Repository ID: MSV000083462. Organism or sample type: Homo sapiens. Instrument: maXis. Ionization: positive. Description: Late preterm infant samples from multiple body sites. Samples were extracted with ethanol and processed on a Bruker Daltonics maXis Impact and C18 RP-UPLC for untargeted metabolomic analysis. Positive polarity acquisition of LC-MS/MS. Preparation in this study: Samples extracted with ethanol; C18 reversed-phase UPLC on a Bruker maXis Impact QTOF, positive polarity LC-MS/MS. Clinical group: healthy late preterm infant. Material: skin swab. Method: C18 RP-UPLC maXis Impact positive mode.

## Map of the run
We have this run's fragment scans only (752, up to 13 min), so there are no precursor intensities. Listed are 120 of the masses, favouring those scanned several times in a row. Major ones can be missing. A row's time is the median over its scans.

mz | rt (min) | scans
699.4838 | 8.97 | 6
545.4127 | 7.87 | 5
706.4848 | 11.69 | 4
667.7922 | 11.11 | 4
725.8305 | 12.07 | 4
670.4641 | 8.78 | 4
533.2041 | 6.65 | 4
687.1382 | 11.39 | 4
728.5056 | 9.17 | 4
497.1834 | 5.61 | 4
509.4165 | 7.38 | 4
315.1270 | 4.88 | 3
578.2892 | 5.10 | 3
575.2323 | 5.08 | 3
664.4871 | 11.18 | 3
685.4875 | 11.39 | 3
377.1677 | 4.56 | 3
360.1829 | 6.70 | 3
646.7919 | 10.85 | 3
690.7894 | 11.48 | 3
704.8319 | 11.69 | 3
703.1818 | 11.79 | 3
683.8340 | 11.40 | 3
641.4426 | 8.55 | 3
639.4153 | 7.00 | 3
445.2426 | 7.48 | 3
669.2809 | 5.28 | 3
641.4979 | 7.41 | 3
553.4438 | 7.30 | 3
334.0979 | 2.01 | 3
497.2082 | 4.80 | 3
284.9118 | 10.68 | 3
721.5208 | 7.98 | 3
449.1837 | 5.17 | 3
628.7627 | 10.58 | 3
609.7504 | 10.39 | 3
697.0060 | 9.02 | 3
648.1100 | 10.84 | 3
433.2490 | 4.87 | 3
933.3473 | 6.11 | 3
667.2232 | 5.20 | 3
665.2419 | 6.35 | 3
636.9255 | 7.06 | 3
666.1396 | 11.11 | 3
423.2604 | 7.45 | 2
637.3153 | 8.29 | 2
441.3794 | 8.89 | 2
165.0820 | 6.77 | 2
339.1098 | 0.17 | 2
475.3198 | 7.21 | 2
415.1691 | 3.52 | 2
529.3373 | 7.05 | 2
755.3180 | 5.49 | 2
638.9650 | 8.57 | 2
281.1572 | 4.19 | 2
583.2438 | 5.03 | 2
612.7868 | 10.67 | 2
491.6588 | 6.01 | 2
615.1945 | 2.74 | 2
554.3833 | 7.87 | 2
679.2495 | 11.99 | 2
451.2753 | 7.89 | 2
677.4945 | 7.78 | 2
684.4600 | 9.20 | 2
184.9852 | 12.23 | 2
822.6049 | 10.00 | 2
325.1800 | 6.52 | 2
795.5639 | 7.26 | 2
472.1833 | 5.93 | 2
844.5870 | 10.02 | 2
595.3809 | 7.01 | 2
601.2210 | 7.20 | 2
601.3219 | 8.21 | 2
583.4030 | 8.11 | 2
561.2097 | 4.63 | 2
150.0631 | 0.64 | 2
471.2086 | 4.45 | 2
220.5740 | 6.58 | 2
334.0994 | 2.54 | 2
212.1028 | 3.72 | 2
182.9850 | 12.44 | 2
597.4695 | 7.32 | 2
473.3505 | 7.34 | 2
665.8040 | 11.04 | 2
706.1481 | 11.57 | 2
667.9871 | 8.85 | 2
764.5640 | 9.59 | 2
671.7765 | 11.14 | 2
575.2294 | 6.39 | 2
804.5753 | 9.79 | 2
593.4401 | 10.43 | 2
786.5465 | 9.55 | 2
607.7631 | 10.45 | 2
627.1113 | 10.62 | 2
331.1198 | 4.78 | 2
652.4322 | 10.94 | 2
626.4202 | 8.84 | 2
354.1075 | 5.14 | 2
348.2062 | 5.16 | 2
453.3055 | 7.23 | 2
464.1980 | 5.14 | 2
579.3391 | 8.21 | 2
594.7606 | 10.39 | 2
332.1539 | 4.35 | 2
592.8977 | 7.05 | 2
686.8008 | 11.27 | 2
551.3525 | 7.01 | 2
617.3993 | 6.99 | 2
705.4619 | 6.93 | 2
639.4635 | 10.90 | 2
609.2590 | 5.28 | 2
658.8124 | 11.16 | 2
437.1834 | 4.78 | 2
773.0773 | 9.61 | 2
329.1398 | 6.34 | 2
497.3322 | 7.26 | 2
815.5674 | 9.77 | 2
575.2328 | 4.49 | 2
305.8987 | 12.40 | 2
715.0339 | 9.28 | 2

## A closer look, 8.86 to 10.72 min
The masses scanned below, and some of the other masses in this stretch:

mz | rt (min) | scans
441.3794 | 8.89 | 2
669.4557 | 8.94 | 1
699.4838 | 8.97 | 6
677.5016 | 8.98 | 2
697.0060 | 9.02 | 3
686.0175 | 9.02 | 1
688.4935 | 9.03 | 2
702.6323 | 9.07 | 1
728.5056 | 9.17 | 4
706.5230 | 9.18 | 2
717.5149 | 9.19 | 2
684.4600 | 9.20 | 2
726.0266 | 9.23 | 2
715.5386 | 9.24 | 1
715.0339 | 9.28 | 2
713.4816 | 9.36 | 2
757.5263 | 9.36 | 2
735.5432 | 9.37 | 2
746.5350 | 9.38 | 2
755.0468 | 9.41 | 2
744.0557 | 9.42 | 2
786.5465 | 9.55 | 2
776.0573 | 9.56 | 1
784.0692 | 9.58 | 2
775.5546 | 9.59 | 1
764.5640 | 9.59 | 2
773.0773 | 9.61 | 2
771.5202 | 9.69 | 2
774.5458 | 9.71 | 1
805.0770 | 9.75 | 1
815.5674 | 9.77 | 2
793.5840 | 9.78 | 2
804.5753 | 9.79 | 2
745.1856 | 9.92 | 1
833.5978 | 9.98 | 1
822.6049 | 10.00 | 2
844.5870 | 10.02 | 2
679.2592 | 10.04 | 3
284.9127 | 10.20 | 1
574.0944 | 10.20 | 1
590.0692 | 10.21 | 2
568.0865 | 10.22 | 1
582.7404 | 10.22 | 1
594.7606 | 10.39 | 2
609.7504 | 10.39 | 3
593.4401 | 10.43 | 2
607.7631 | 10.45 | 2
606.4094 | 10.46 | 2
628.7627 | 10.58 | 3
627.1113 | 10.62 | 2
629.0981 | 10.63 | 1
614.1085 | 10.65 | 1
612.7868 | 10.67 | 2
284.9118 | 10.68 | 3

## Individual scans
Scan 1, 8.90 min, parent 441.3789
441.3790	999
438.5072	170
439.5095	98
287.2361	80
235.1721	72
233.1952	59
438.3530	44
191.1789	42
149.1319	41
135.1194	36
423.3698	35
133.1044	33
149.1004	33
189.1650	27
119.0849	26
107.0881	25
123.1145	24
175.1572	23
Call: Best ion formula, uncertain: C30H49O2+. A better scan would help confirm this.

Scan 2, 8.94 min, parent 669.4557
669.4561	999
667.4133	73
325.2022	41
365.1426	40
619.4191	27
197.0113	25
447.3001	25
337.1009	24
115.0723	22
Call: Best ion formula, uncertain: C35H67NaO8P+. This ion alone may not settle the call.

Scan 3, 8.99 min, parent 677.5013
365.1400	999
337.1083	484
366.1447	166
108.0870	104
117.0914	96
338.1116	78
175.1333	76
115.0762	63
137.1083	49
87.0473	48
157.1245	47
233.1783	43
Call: Best ion formula, uncertain: C37H70N2NaO7+. A better scan would help confirm this.

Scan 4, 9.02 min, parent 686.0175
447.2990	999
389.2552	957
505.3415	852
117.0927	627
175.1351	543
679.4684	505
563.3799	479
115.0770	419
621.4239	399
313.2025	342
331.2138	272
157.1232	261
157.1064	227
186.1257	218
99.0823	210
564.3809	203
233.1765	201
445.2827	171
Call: Low-mass fragments fit 99.0823 C6H11O+. No formula scored well. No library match.

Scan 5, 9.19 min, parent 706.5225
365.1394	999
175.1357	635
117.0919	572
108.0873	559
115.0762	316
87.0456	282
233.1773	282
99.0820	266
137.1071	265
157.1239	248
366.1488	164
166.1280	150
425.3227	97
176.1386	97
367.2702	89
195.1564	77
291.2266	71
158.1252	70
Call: Best ion formula, uncertain: C41H73NO6P+. This ion alone may not settle the call. Confidence 0.65.
Peak assignments: 87.0456: C4H7O2+ | 99.0820: C6H11O+ | 115.0762: C6H11O2+ | 117.0919: C6H13O2+ | 157.1239: C9H17O2+

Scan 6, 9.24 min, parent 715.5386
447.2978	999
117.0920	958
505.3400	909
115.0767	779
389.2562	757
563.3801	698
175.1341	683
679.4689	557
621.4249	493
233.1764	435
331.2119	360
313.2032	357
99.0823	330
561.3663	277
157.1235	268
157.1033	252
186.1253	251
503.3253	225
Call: Low-mass fragments fit 99.0823 C6H11O+. Candidate ion formulas, none certain: C40H75O10+ 0.11. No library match.

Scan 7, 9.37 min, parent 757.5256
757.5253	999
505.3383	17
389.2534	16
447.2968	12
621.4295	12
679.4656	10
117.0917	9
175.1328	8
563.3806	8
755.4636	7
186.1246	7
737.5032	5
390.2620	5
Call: Best ion formula, uncertain: C42H75N2NaO6P+. This ion alone may not settle the call. Confidence 0.87.
Peak assignments: 117.0917: C6H13O2+ | 175.1328: C9H19O3+ | 186.1246: C11H17NNa+ | 757.5253: C42H75N2NaO6P+ (precursor)

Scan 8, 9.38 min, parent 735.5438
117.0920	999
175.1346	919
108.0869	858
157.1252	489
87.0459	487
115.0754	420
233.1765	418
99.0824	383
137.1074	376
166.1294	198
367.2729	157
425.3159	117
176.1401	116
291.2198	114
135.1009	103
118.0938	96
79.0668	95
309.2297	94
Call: Best ion formula, uncertain: C42H76N2O6P+. A better scan would help confirm this. Confidence 0.80.
Peak assignments: 87.0459: C4H7O2+ | 99.0824: C6H11O+ | 115.0754: C6H11O2+ | 117.0920: C6H13O2+ | 135.1009: C6H15O3+

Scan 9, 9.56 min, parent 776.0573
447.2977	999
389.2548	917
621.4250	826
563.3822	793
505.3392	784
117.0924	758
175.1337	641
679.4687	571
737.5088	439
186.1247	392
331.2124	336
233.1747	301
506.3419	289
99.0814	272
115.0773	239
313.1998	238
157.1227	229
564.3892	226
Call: Low-mass fragments fit 115.0773 C6H11O2+. No formula scored well. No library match.

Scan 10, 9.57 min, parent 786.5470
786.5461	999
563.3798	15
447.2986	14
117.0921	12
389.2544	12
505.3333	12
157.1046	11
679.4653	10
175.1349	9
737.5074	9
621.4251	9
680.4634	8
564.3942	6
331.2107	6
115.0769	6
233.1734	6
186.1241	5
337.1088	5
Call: Best ion formula, uncertain: C44H78NNaO7P+. This ion alone may not settle the call. Confidence 0.68.
Peak assignments: 115.0769: C6H11O2+ | 117.0921: C6H13O2+ | 175.1349: C9H19O3+ | 186.1241: C11H17NNa+ | 233.1734: C12H25O4+ | 786.5461: C44H78NNaO7P+ (precursor)

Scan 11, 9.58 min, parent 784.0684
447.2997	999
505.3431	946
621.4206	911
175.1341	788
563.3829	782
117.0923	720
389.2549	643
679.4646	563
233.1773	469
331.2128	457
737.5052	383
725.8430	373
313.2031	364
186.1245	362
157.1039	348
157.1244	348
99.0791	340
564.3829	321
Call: Low-mass fragments fit 157.1244 C9H17O2+. No formula scored well. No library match.

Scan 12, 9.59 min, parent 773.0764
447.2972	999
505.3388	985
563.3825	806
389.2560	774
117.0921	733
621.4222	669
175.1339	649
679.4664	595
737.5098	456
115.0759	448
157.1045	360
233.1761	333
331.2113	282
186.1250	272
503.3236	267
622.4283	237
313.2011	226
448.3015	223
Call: No formula scored well. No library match.

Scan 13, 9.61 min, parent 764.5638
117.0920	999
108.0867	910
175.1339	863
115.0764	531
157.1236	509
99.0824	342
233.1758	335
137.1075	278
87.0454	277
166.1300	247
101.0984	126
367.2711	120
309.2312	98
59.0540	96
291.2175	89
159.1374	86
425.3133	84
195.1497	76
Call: Best ion formula, uncertain: C44H79NO7P+. A better scan would help confirm this. Confidence 0.66.
Peak assignments: 87.0454: C4H7O2+ | 99.0824: C6H11O+ | 115.0764: C6H11O2+ | 117.0920: C6H13O2+ | 157.1236: C9H17O2+ | 159.1374: C9H19O2+ | 175.1339: C9H19O3+ | 233.1758: C12H25O4+

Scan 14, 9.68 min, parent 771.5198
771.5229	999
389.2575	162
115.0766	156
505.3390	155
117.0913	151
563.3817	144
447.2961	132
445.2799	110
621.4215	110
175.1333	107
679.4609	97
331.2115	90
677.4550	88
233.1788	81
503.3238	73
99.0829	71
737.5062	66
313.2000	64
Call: No formula scored well. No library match.

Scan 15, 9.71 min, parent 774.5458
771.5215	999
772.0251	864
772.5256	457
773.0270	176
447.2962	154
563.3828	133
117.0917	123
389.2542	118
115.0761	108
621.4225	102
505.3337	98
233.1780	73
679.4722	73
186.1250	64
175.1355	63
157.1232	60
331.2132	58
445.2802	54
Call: Best ion formula, uncertain: C43H78NNaO7P+. This ion alone may not settle the call.

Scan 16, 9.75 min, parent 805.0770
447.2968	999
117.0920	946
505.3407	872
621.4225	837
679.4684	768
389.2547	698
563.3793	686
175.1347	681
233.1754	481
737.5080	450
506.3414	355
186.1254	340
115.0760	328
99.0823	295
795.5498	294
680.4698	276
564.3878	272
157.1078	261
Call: Low-mass fragments fit 99.0823 C6H11O+. No formula scored well. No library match.

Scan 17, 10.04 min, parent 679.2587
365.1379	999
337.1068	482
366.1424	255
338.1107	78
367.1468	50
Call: Candidate ion formulas, none certain: C33H43O15+ 0.38; C31H44NaO15+ 0.09. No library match.

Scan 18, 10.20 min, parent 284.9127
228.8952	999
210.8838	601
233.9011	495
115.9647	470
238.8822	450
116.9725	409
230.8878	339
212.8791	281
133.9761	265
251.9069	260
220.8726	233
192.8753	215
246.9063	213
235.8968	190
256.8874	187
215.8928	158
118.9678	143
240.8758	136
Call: Likely inorganic or metal-containing ion. Confidence 0.80.

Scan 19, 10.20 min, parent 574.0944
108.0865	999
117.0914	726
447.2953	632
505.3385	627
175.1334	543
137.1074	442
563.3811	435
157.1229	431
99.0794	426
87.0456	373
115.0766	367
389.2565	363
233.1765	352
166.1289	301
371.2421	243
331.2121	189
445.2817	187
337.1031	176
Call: Low-mass fragments fit 87.0456 C4H7O2+. No formula scored well. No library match.

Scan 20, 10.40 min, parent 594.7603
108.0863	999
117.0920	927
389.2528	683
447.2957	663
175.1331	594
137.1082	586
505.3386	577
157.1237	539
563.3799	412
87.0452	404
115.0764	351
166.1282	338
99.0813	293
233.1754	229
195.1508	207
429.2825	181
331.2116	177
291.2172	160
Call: Low-mass fragments fit 137.1082 C8H13N2+, 87.0452 C4H7O2+. No formula scored well. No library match.

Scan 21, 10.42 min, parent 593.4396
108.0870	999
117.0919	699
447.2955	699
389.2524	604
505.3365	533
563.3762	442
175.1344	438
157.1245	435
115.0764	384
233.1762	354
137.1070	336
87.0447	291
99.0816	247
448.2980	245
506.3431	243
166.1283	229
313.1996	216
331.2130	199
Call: Low-mass fragments fit 157.1245 C9H17O2+, 87.0447 C4H7O2+. No formula scored well. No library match.

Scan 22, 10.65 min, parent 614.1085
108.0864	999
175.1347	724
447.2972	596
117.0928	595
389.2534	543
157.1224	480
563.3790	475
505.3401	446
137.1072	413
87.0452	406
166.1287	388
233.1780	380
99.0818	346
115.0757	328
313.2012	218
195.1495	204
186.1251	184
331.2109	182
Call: Low-mass fragments fit 117.0928 C6H13O2+, 87.0452 C4H7O2+. No formula scored well. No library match.

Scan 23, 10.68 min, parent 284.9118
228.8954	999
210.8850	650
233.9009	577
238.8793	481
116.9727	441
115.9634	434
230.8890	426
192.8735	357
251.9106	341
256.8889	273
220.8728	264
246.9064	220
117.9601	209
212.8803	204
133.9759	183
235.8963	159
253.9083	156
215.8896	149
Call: Likely inorganic or metal-containing ion. Confidence 0.80.

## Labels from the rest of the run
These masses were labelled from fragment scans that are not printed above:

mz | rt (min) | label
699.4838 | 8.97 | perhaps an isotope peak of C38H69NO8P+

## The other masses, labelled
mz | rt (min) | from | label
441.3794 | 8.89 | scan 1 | tentatively C30H49O2+
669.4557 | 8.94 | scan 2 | tentatively C35H67NaO8P+
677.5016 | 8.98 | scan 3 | tentatively C37H70N2NaO7+
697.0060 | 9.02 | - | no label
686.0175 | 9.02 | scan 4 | no label
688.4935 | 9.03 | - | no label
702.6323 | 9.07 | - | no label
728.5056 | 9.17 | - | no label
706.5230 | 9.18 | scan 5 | tentatively C41H73NO6P+
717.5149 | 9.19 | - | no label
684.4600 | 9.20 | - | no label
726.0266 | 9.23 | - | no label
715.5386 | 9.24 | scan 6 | no label
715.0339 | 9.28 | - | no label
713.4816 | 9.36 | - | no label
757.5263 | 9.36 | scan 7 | tentatively C42H75N2NaO6P+
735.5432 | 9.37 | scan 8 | tentatively C42H76N2O6P+
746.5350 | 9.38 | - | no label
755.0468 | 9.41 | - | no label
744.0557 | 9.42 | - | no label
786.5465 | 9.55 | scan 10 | tentatively C44H78NNaO7P+
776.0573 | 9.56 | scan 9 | no label
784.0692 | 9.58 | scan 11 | no label
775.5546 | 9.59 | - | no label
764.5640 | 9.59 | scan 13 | tentatively C44H79NO7P+
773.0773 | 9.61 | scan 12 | no label
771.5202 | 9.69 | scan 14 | no label
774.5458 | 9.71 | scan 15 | tentatively C43H78NNaO7P+
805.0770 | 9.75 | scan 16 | no label
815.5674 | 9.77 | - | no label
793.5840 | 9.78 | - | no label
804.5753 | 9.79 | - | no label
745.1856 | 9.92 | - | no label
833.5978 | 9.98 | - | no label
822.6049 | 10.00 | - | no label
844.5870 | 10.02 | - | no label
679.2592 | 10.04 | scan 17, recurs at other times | no label (perhaps background, or a peak's tail)
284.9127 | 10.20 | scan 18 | probably an inorganic or metal-containing ion
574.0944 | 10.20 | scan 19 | no label
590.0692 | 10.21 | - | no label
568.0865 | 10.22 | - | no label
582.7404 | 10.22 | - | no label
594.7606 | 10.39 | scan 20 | no label
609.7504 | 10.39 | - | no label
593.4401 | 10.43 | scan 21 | no label
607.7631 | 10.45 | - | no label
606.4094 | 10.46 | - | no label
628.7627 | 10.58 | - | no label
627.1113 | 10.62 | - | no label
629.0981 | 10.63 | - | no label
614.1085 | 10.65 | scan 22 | no label
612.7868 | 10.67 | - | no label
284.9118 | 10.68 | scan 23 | probably an inorganic or metal-containing ion